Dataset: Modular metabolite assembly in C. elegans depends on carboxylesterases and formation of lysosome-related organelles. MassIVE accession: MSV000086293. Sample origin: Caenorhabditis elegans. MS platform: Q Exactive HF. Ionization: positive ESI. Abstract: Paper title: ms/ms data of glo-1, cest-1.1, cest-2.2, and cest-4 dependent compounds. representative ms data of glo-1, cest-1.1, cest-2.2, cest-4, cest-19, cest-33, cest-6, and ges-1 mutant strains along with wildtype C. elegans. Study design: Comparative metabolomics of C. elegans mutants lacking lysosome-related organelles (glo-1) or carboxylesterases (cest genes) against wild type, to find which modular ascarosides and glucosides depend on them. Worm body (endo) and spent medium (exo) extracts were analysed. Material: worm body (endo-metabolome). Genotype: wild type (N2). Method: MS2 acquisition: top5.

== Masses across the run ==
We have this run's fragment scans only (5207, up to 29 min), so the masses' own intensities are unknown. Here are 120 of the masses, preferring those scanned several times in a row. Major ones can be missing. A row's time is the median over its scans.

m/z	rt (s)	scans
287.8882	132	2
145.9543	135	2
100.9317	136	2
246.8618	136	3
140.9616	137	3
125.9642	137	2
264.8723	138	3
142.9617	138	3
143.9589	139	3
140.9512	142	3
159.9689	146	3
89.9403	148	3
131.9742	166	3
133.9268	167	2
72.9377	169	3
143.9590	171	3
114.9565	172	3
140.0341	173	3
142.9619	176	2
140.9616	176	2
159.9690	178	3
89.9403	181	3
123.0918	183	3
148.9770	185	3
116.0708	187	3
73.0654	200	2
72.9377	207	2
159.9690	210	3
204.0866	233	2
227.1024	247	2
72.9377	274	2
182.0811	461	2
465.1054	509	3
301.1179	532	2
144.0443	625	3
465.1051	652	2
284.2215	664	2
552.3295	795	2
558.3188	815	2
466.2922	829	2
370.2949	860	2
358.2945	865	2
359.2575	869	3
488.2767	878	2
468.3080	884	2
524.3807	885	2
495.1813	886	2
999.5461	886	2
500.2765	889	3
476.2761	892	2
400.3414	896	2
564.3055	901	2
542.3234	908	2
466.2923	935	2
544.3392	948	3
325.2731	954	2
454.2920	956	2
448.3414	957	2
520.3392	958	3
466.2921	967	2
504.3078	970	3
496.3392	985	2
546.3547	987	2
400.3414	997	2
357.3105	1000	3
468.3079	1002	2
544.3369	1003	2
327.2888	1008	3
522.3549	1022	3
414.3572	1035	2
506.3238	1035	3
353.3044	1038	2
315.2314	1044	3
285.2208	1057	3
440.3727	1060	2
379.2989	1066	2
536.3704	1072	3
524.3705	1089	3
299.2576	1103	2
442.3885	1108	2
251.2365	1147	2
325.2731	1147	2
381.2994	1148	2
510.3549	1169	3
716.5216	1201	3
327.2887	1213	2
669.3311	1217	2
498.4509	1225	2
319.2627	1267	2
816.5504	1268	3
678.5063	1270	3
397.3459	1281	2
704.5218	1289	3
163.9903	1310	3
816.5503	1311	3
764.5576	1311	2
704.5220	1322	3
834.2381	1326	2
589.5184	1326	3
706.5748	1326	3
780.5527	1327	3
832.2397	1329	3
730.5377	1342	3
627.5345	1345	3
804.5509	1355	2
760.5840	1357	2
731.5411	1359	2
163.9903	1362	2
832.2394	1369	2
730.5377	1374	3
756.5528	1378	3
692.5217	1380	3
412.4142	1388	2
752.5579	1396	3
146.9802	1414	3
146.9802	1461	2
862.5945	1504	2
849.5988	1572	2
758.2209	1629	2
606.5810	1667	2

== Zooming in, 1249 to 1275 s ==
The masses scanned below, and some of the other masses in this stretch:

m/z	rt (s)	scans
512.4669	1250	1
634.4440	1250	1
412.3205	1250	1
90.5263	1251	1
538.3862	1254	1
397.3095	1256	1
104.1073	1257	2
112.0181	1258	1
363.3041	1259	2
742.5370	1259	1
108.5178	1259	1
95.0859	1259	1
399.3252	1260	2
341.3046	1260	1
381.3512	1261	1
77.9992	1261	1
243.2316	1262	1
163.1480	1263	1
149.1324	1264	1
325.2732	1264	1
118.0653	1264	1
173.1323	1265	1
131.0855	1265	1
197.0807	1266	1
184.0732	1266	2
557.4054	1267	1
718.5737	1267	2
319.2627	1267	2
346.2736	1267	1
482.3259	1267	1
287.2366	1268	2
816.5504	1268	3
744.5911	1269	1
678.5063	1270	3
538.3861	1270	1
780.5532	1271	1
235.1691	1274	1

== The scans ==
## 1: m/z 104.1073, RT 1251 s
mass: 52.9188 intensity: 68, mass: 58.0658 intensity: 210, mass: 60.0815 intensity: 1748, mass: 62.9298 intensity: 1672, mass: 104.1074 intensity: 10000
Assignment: [M]+ of C5H14NO: Choline, C[N+](C)(C)CCO. (p = 0.92). Class: Organonitrogen compounds.
Ranked candidates for C5H14NO [M]+: Choline, C[N+](C)(C)CCO: 0.92; something else: 0.08
Peaks: 58.0658 C3H8N+ dimethyliminium; 60.0815 C3H10N+ protonated trimethylamine; 104.1074 C5H14NO+ (precursor)

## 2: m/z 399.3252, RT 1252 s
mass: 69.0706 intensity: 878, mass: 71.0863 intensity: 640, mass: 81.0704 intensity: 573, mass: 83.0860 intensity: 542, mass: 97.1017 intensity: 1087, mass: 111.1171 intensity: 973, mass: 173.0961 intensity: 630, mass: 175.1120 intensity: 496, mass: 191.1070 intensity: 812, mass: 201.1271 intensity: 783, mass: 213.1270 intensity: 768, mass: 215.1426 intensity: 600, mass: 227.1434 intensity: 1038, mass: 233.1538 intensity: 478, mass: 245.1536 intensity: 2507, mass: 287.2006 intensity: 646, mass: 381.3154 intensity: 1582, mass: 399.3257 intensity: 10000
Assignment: Composition C27H43O2+; not identified further. (p = 0.99). Class: Steroids and steroid derivatives.
Peaks: 69.0706 C5H9+; 71.0863 C5H11+; 81.0704 C6H9+; 83.0860 C6H11+; 97.1017 C7H13+; 111.1171 C8H15+; 173.0961 C12H13O+; 175.1120 C12H15O+; 191.1070 C12H15O2+; 201.1271 C14H17O+; 227.1434 C16H19O+; 233.1538 C15H21O2+; 245.1536 C16H21O2+; 287.2006 C19H27O2+; 381.3154 C27H41O+; 399.3257 C27H43O2+ (precursor)

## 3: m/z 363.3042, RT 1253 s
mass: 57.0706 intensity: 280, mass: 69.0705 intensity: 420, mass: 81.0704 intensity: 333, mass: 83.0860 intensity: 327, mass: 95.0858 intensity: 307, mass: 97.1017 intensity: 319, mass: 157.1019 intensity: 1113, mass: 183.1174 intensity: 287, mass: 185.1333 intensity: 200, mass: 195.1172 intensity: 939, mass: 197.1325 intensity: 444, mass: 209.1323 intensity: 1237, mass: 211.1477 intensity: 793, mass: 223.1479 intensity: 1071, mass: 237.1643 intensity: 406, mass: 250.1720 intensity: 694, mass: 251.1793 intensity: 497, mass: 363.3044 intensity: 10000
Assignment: Composition C27H39+; not identified further. (p = 0.91).
Peaks: 57.0706 C4H9+; 69.0705 C5H9+; 81.0704 C6H9+; 83.0860 C6H11+; 95.0858 C7H11+; 97.1017 C7H13+; 157.1019 C12H13+; 183.1174 C14H15+; 185.1333 C14H17+; 195.1172 C15H15+; 197.1325 C15H17+; 209.1323 C16H17+; 223.1479 C17H19+; 237.1643 C18H21+; 250.1720 C19H22+•; 251.1793 C19H23+; 363.3044 C27H39+ (precursor)

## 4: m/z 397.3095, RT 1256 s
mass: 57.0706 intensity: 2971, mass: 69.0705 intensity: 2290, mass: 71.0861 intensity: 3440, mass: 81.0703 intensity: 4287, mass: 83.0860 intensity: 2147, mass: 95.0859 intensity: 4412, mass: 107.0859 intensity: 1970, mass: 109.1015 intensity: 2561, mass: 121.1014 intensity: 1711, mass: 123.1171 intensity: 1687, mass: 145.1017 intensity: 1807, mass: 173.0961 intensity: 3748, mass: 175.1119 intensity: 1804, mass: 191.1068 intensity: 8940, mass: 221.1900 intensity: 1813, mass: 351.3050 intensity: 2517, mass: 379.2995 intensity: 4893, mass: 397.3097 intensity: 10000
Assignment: Composition C27H41O2+; not identified further. (p = 1.00). Class: Steroids and steroid derivatives.
Peaks: 57.0706 C4H9+; 69.0705 C5H9+; 71.0861 C5H11+; 81.0703 C6H9+; 83.0860 C6H11+; 95.0859 C7H11+; 107.0859 C8H11+; 109.1015 C8H13+; 121.1014 C9H13+; 123.1171 C9H15+; 145.1017 C11H13+; 173.0961 C12H13O+; 175.1119 C12H15O+; 191.1068 C12H15O2+; 221.1900 C15H25O+; 351.3050 C26H39+; 397.3097 C27H41O2+ (precursor)

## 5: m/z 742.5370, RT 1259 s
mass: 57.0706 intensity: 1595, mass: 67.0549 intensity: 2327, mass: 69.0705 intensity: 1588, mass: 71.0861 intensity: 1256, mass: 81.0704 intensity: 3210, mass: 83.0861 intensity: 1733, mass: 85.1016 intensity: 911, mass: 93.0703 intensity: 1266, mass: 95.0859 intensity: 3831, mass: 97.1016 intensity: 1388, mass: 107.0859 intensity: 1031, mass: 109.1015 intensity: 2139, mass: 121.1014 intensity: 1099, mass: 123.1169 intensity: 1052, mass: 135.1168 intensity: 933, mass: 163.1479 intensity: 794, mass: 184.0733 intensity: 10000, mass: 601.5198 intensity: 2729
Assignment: Composition C41H77NO8P+; not identified further. (p = 1.00). Class: Glycerophospholipids.
Peaks: 57.0706 C4H9+; 67.0549 C5H7+; 69.0705 C5H9+; 71.0861 C5H11+; 81.0704 C6H9+; 83.0861 C6H11+; 85.1016 C6H13+; 93.0703 C7H9+; 95.0859 C7H11+; 97.1016 C7H13+; 107.0859 C8H11+; 109.1015 C8H13+; 121.1014 C9H13+; 123.1169 C9H15+; 135.1168 C10H15+; 163.1479 C12H19+; 184.0733 C5H15NO4P+; 601.5198 C39H69O4+

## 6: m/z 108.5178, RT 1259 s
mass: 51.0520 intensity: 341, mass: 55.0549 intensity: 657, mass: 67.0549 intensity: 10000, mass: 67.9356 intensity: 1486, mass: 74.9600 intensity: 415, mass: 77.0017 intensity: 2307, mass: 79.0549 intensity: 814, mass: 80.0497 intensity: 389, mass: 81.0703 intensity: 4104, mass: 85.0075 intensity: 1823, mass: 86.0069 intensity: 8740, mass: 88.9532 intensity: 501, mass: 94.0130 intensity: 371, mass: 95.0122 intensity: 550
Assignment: Unassigned.

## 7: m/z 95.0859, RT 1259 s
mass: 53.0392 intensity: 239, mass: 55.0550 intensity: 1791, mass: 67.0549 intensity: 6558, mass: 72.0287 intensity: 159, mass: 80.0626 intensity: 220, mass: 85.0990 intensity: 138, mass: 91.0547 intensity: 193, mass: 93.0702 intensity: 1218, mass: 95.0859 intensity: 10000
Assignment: Composition C7H11+; not identified further. Possibly formed in the source. (p = 1.00).
Peaks: 55.0550 C4H7+; 67.0549 C5H7+; 95.0859 C7H11+ (precursor)

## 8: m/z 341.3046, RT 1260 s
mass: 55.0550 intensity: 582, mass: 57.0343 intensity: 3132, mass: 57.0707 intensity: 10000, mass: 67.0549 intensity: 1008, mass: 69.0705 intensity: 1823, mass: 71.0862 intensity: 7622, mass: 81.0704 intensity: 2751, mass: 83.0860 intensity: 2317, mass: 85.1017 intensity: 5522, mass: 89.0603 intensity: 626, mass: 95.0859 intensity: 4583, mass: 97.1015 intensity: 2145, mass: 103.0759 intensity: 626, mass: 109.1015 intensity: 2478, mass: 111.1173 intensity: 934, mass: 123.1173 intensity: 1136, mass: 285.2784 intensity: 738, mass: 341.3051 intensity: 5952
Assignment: [M+H-H2O]+ of MG 18:0, C21H42O4. (p = 0.92).
Peaks: 55.0550 C4H7+; 57.0343 C3H5O+; 57.0707 C4H9+; 67.0549 C5H7+; 69.0705 C5H9+; 71.0862 C5H11+; 81.0704 C6H9+; 83.0860 C6H11+; 85.1017 C6H13+; 95.0859 C7H11+; 97.1015 C7H13+; 103.0759 C5H11O2+; 109.1015 C8H13+; 111.1173 C8H15+; 123.1173 C9H15+; 341.3051 C21H41O3+ (precursor)

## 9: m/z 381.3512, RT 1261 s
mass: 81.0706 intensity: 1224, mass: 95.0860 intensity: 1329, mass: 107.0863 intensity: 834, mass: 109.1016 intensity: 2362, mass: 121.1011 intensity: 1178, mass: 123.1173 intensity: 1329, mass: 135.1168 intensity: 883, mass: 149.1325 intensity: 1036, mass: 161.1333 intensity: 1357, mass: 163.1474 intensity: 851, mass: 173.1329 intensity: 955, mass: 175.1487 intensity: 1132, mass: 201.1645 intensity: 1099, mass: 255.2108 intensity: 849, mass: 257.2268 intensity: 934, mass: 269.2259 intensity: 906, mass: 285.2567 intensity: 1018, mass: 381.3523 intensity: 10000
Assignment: Composition C28H45+; not identified further. (p = 0.98). Class: Steroids and steroid derivatives.
Peaks: 81.0706 C6H9+; 95.0860 C7H11+; 107.0863 C8H11+; 109.1016 C8H13+; 121.1011 C9H13+; 123.1173 C9H15+; 135.1168 C10H15+; 149.1325 C11H17+; 161.1333 C12H17+; 173.1329 C13H17+; 175.1487 C13H19+; 201.1645 C15H21+; 255.2108 C19H27+; 257.2268 C19H29+; 381.3523 C28H45+ (precursor)

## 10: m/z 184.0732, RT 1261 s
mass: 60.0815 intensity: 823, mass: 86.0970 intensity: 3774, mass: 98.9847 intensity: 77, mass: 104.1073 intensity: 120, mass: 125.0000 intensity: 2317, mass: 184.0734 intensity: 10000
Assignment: Composition C5H15NO4P+; not identified further. Possibly formed in the source. (p = 1.00).
Peaks: 60.0815 C3H10N+; 86.0970 C5H12N+; 125.0000 C2H6O4P+; 184.0734 C5H15NO4P+ (precursor)

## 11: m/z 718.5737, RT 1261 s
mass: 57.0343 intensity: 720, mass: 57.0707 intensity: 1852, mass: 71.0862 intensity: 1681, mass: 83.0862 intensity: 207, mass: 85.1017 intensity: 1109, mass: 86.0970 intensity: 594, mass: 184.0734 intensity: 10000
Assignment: Level 3: PC O-32:1 | C40H80NO7P | [M+H]+.
Peaks: 57.0343 C3H5O+; 57.0707 C4H9+; 71.0862 C5H11+; 85.1017 C6H13+; 86.0970 C5H12N+; 184.0734 C5H15NO4P+

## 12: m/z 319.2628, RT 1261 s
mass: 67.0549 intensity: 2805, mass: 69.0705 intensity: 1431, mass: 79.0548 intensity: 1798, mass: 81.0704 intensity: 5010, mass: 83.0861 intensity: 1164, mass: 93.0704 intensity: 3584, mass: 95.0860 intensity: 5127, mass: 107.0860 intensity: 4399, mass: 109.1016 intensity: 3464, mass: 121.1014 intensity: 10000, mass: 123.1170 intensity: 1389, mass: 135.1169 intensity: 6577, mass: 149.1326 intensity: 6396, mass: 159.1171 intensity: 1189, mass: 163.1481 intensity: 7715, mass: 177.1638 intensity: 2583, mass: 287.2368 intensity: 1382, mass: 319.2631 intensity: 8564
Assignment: Composition C21H35O2+; not identified further. (p = 1.00).
Peaks: 67.0549 C5H7+; 69.0705 C5H9+; 79.0548 C6H7+; 81.0704 C6H9+; 83.0861 C6H11+; 93.0704 C7H9+; 95.0860 C7H11+; 107.0860 C8H11+; 109.1016 C8H13+; 121.1014 C9H13+; 123.1170 C9H15+; 135.1169 C10H15+; 149.1326 C11H17+; 159.1171 C12H15+; 163.1481 C12H19+; 177.1638 C13H21+; 319.2631 C21H35O2+ (precursor)

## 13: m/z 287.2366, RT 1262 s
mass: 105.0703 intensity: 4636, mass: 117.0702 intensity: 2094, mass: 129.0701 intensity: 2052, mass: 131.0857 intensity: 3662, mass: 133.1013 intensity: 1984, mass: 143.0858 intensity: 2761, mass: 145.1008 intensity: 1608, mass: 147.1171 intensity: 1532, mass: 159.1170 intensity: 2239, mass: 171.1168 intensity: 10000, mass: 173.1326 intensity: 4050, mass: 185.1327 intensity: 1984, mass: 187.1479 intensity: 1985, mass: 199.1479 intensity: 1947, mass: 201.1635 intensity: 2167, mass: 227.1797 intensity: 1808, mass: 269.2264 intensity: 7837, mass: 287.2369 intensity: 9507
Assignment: Composition C20H31O+; not identified further. (p = 1.00).
Peaks: 105.0703 C8H9+; 117.0702 C9H9+; 129.0701 C10H9+; 131.0857 C10H11+; 133.1013 C10H13+; 143.0858 C11H11+; 145.1008 C11H13+; 147.1171 C11H15+; 159.1170 C12H15+; 171.1168 C13H15+; 173.1326 C13H17+; 185.1327 C14H17+; 187.1479 C14H19+; 199.1479 C15H19+; 201.1635 C15H21+; 227.1797 C17H23+; 269.2264 C20H29+; 287.2369 C20H31O+ (precursor)

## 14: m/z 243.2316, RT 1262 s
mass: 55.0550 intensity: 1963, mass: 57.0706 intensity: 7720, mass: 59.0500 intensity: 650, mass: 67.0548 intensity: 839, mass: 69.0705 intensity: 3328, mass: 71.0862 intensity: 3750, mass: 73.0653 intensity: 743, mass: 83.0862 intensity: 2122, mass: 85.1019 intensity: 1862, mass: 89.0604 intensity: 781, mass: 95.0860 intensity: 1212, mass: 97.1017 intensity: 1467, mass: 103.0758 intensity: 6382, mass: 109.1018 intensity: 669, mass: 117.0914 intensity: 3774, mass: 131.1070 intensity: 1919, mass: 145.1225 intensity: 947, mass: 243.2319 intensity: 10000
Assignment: C15H31O2+; most likely C15H30O2 as [M+H]+. No structure assigned. (p = 0.98). Class: Fatty Acyls.
Ranked candidates for C15H30O2 [M+H]+: Pentadecanoic acid, CCCCCCCCCCCCCCC(=O)O: 0.12; Methyl tetradecanoate, CCCCCCCCCCCCCC(=O)OC: 0.04; something else: 0.84
Peaks: 55.0550 C4H7+; 57.0706 C4H9+; 59.0500 C3H7O+; 67.0548 C5H7+; 69.0705 C5H9+; 71.0862 C5H11+; 73.0653 C4H9O+; 83.0862 C6H11+; 85.1019 C6H13+; 95.0860 C7H11+; 97.1017 C7H13+; 103.0758 C5H11O2+; 109.1018 C8H13+; 117.0914 C6H13O2+; 131.1070 C7H15O2+; 145.1225 C8H17O2+; 243.2319 C15H31O2+ (precursor)

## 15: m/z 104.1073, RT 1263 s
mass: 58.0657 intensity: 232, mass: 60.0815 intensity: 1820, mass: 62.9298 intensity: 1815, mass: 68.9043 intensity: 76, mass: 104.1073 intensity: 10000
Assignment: [M]+ of C5H14NO: Choline, C[N+](C)(C)CCO. (p = 0.92). Class: Organonitrogen compounds.
Ranked candidates for C5H14NO [M]+: Choline, C[N+](C)(C)CCO: 0.92; something else: 0.08
Peaks: 58.0657 C3H8N+ dimethyliminium; 60.0815 C3H10N+ protonated trimethylamine; 104.1073 C5H14NO+ (precursor)

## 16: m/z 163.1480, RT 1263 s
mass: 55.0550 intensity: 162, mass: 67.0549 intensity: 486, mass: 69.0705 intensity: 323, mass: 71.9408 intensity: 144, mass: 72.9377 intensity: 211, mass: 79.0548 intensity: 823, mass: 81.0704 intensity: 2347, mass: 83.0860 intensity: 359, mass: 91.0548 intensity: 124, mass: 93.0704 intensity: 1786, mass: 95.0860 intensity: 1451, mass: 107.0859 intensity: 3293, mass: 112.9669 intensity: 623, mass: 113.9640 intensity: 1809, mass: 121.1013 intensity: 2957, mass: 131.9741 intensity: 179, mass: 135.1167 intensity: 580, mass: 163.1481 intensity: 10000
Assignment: Composition C12H19+; not identified further. (p = 0.99).
Peaks: 55.0550 C4H7+; 67.0549 C5H7+; 69.0705 C5H9+; 79.0548 C6H7+; 81.0704 C6H9+; 83.0860 C6H11+; 93.0704 C7H9+; 95.0860 C7H11+; 107.0859 C8H11+; 121.1013 C9H13+; 135.1167 C10H15+; 163.1481 C12H19+ (precursor)

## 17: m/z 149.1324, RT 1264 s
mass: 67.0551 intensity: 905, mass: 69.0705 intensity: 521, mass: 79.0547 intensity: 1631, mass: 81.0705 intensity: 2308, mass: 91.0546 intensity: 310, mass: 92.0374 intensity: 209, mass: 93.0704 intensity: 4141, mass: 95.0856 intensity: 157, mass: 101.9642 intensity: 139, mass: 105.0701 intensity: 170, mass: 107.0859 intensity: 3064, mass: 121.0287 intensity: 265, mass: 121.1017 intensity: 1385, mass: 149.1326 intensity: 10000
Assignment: Composition C11H17+; not identified further. (p = 1.00).
Peaks: 67.0551 C5H7+; 69.0705 C5H9+; 79.0547 C6H7+; 81.0705 C6H9+; 91.0546 C7H7+; 93.0704 C7H9+; 105.0701 C8H9+; 107.0859 C8H11+; 121.1017 C9H13+; 149.1326 C11H17+ (precursor)

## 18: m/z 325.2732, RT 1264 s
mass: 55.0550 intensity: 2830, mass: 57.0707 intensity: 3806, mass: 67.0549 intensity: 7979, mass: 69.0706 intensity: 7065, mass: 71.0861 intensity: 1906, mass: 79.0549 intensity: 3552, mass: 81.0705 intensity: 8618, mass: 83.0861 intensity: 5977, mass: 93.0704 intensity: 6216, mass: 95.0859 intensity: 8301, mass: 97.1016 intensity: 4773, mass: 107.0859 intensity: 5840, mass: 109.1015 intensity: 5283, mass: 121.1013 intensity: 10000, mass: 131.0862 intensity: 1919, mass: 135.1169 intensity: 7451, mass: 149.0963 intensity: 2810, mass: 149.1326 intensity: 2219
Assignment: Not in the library, but it fragments like FA 20:3;O2 offset by -13.9793 = +H2 -O. Formula C20H36O3, [M+H]+. Likely change: a carbonyl reduced to CH2. The link is tentative.
Peaks: 55.0550 C4H7+; 57.0707 C4H9+; 67.0549 C5H7+; 69.0706 C5H9+; 71.0861 C5H11+; 79.0549 C6H7+; 81.0705 C6H9+; 83.0861 C6H11+; 93.0704 C7H9+; 95.0859 C7H11+; 97.1016 C7H13+; 107.0859 C8H11+; 109.1015 C8H13+; 121.1013 C9H13+; 131.0862 C10H11+; 135.1169 C10H15+; 149.0963 C10H13O+; 149.1326 C11H17+

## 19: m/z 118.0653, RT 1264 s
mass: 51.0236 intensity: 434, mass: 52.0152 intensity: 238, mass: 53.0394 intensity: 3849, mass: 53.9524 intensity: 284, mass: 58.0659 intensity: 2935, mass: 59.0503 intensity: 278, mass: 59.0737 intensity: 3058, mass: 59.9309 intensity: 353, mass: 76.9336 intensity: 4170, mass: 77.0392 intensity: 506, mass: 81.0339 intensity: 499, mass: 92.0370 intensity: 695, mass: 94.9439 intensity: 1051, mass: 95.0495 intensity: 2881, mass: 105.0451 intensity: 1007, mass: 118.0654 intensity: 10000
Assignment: Composition C8H8N+; not identified further.

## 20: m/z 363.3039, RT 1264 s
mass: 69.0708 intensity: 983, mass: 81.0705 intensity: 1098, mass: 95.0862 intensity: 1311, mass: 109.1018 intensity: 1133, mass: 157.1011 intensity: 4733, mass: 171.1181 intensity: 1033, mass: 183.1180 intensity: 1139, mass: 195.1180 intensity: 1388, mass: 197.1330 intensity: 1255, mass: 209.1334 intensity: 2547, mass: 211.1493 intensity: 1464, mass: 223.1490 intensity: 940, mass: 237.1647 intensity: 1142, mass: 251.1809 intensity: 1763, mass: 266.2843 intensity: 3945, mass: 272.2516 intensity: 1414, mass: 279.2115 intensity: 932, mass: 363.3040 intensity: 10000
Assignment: Composition C27H39+; not identified further. (p = 0.91).
Peaks: 69.0708 C5H9+; 81.0705 C6H9+; 95.0862 C7H11+; 109.1018 C8H13+; 157.1011 C12H13+; 171.1181 C13H15+; 183.1180 C14H15+; 195.1180 C15H15+; 197.1330 C15H17+; 209.1334 C16H17+; 211.1493 C16H19+; 223.1490 C17H19+; 237.1647 C18H21+; 251.1809 C19H23+; 272.2516 C20H32+•; 279.2115 C21H27+; 363.3040 C27H39+ (precursor)

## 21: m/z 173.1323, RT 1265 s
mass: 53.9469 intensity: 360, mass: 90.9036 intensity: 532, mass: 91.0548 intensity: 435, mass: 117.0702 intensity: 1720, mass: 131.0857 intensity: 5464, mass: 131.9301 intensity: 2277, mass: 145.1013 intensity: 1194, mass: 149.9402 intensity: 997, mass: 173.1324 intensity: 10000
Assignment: Ion formula probably C13H17+. This spectrum alone may not be enough to confirm it. (p = 0.84).
Ranked candidates: 2-(5,6,7,8-tetrahydronaphthalen-2-yl)propan-2-ol, CC(C)(O)c1ccc2c(c1)CCCC2 as [M+H-H2O]+: 0.07; 1,1,6-Trimethyl-1,2-dihydronaphthalene, Cc1ccc2c(c1)C=CCC2(C)C as [M+H]+: 0.04; something else: 0.89
Peaks: 91.0548 C7H7+; 117.0702 C9H9+; 131.0857 C10H11+; 145.1013 C11H13+; 173.1324 C13H17+ (precursor)

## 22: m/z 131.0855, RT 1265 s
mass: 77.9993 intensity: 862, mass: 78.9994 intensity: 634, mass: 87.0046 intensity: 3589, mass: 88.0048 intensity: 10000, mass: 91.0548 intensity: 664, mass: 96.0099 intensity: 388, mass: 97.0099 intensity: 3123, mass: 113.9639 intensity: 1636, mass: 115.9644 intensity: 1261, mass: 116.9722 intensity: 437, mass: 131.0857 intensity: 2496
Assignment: Ion formula probably C10H11+. Possibly formed in the source. Much of the strong signal is not assigned to this ion.

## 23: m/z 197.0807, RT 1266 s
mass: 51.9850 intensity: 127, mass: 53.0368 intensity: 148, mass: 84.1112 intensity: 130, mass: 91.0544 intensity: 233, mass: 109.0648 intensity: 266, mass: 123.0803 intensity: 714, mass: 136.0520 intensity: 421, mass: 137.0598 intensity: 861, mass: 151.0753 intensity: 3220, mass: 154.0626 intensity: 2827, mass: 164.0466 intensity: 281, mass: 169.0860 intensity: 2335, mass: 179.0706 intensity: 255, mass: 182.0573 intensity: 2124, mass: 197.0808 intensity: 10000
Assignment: C10H13O4+; most likely C10H12O4 as [M+H]+. No structure assigned. (p = 0.98).
Ranked candidates for C10H12O4 [M+H]+: 2,6-dimethoxy-3,5-dimethylcyclohexa-2,5-diene-1,4-dione, COC1=C(C)C(=O)C(C)=C(OC)C1=O: 0.07; Aurantiogliocladin, COC1=C(OC)C(=O)C(C)=C(C)C1=O: 0.05; 4,5-dimethoxy-3,6-dimethylcyclohexa-3,5-diene-1,2-dione, COC1=C(C)C(=O)C(=O)C(C)=C1OC: 0.04; something else: 0.84
Peaks: 91.0544 C7H7+; 109.0648 C7H9O+; 123.0803 C8H11O+; 136.0520 C8H8O2+•; 137.0598 C8H9O2+; 151.0753 C9H11O2+; 154.0626 C8H10O3+•; 169.0860 C9H13O3+; 179.0706 C10H11O3+; 182.0573 C9H10O4+•; 197.0808 C10H13O4+ (precursor)

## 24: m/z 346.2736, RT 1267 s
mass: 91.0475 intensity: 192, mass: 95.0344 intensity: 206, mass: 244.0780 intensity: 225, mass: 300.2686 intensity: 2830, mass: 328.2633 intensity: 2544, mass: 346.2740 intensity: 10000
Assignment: Composition C22H36NO2+; not identified further. (p = 0.99).
Peaks: 300.2686 C21H34N+; 346.2740 C22H36NO2+ (precursor)

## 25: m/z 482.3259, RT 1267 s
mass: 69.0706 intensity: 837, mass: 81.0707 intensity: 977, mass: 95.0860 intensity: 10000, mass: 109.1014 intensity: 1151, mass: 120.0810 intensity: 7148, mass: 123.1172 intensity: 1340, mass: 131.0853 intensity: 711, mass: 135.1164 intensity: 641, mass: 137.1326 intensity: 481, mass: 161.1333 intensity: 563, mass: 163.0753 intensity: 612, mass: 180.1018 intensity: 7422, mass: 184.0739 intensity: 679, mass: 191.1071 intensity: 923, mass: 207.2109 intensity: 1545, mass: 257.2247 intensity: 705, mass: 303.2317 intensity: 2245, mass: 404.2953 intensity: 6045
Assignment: By mass alone: 161.1333 C12H17+, 123.1172 C9H15+, 120.0810 C8H10N+, 109.1014 C8H13+, 95.0860 C7H11+, 81.0707 C6H9+, 69.0706 C5H9+. Often a marker: 120.0810 (phenylalanine immonium); isomers are possible.

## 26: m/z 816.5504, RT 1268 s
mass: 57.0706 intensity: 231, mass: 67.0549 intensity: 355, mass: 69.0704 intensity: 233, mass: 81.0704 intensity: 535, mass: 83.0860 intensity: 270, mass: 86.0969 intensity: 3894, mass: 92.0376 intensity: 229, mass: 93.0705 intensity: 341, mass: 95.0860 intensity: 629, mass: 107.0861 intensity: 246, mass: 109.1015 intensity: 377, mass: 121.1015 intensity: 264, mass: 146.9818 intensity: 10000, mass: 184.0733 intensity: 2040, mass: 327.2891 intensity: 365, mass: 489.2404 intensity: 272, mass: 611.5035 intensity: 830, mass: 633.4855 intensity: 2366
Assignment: C45H80NNaO8P+; most likely C45H80NO8P as [M+Na]+. No structure assigned. (p = 0.89). Class: Glycerophospholipids.
Peaks: 81.0704 C6H9+; 86.0969 C5H12N+; 95.0860 C7H11+; 146.9818 C2H5NaO4P+

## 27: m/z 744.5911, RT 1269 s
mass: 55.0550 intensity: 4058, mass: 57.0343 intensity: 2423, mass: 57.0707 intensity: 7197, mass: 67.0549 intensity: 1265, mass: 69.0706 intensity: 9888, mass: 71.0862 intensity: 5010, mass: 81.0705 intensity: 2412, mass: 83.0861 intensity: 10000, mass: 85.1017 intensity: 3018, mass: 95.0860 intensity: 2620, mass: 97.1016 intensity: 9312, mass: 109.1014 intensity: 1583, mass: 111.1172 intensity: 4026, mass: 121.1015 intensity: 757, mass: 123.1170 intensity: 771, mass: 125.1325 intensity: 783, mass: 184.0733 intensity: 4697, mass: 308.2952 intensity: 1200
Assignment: C42H83NO7P+; most likely C42H82NO7P as [M+H]+. No structure assigned. (p = 0.95). Class: Glycerophospholipids.
Peaks: 55.0550 C4H7+; 57.0343 C3H5O+; 57.0707 C4H9+; 67.0549 C5H7+; 69.0706 C5H9+; 71.0862 C5H11+; 81.0705 C6H9+; 83.0861 C6H11+; 85.1017 C6H13+; 95.0860 C7H11+; 97.1016 C7H13+; 109.1014 C8H13+; 111.1172 C8H15+; 121.1015 C9H13+; 123.1170 C9H15+; 125.1325 C9H17+; 184.0733 C5H15NO4P+; 308.2952 C20H38NO+

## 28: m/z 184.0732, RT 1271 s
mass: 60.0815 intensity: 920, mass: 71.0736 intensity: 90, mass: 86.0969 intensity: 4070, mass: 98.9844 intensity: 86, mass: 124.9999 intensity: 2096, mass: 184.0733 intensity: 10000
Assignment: Composition C5H15NO4P+; not identified further. Possibly formed in the source. (p = 1.00).
Peaks: 60.0815 C3H10N+; 86.0969 C5H12N+; 124.9999 C2H6O4P+; 184.0733 C5H15NO4P+ (precursor)

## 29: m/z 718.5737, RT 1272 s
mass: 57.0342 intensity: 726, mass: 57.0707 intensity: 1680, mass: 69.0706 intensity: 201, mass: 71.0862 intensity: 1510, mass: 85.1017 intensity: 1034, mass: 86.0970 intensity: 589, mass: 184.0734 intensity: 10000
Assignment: ether phosphatidylcholine; PC O-32:1; C40H80NO7P; [M+H]+.
Peaks: 57.0342 C3H5O+; 57.0707 C4H9+; 71.0862 C5H11+; 85.1017 C6H13+; 86.0970 C5H12N+; 184.0734 C5H15NO4P+

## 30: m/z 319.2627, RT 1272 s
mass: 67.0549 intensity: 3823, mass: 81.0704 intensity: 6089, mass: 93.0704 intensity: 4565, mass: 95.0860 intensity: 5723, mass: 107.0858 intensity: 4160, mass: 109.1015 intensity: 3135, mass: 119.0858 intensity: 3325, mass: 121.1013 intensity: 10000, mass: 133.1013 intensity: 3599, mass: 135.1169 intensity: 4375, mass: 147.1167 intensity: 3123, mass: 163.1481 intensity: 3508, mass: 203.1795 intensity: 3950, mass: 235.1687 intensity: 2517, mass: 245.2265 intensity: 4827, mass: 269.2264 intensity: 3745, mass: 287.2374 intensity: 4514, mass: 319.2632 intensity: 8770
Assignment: A weak lead: FA 20:3;O methyl ester, C21H36O3, [M+H-H2O]+. (p = 0.74).
Peaks: 67.0549 C5H7+; 81.0704 C6H9+; 93.0704 C7H9+; 95.0860 C7H11+; 107.0858 C8H11+; 109.1015 C8H13+; 119.0858 C9H11+; 121.1013 C9H13+; 133.1013 C10H13+; 135.1169 C10H15+; 147.1167 C11H15+; 163.1481 C12H19+; 203.1795 C15H23+; 245.2265 C18H29+; 269.2264 C20H29+; 287.2374 C20H31O+; 319.2632 C21H35O2+ (precursor)

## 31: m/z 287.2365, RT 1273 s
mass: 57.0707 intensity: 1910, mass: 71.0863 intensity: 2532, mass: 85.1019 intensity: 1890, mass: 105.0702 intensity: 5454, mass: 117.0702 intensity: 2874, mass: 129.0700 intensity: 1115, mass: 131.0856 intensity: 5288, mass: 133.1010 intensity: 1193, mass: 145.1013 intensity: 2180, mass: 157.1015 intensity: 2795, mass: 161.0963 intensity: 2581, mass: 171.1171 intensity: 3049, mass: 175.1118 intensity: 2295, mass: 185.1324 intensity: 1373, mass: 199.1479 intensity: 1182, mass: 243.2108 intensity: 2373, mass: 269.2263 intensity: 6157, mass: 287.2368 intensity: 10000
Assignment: Composition C20H31O+; not identified further. (p = 1.00).
Peaks: 57.0707 C4H9+; 71.0863 C5H11+; 85.1019 C6H13+; 105.0702 C8H9+; 117.0702 C9H9+; 129.0700 C10H9+; 131.0856 C10H11+; 133.1010 C10H13+; 145.1013 C11H13+; 157.1015 C12H13+; 161.0963 C11H13O+; 171.1171 C13H15+; 175.1118 C12H15O+; 185.1324 C14H17+; 199.1479 C15H19+; 243.2108 C18H27+; 269.2263 C20H29+; 287.2368 C20H31O+ (precursor)

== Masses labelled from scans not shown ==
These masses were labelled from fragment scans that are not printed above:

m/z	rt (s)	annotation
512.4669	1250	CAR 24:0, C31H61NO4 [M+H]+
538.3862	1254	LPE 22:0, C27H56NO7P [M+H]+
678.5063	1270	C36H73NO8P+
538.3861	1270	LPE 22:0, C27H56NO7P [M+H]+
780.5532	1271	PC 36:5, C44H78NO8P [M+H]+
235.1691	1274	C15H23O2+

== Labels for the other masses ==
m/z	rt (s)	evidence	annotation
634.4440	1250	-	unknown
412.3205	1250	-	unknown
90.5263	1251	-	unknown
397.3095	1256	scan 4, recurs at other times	C27H41O2+ (perhaps background, or a peak's tail)
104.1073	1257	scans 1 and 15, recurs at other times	Choline, C5H14NO [M]+ (perhaps background, or a peak's tail)
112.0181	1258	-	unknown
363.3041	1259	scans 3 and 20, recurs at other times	C27H39+ (perhaps background, or a peak's tail)
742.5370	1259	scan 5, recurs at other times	C41H77NO8P+ (perhaps background, or a peak's tail)
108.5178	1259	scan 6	unknown
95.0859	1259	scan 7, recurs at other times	C7H11+ (perhaps background, or a peak's tail)
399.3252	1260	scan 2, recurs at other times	C27H43O2+ (perhaps background, or a peak's tail)
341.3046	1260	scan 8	MG 18:0, C21H42O4 [M+H-H2O]+
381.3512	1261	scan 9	C28H45+
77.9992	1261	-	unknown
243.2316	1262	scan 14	probably C15H30O2 [M+H]+
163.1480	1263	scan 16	C12H19+
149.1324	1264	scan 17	C11H17+
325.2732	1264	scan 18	probably C20H36O3 [M+H]+
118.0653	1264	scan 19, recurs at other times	probably C8H8N+ (perhaps background, or a peak's tail)
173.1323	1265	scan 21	tentatively C13H17+
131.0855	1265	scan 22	tentatively C10H11+ (the spectrum may be mixed)
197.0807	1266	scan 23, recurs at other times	probably C10H12O4 [M+H]+ (perhaps background, or a peak's tail)
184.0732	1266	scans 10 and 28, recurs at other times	C5H15NO4P+ (perhaps background, or a peak's tail)
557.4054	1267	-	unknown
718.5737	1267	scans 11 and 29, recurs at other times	PC O-32:1, C40H80NO7P [M+H]+ (perhaps background, or a peak's tail)
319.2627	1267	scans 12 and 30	tentatively FA 20:3;O methyl ester, C21H36O3 [M+H-H2O]+
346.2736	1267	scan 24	C22H36NO2+
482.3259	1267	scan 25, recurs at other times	unknown (perhaps background, or a peak's tail)
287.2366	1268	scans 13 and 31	C20H31O+
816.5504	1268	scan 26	probably C45H80NO8P [M+Na]+
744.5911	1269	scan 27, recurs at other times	probably C42H82NO7P [M+H]+ (perhaps background, or a peak's tail)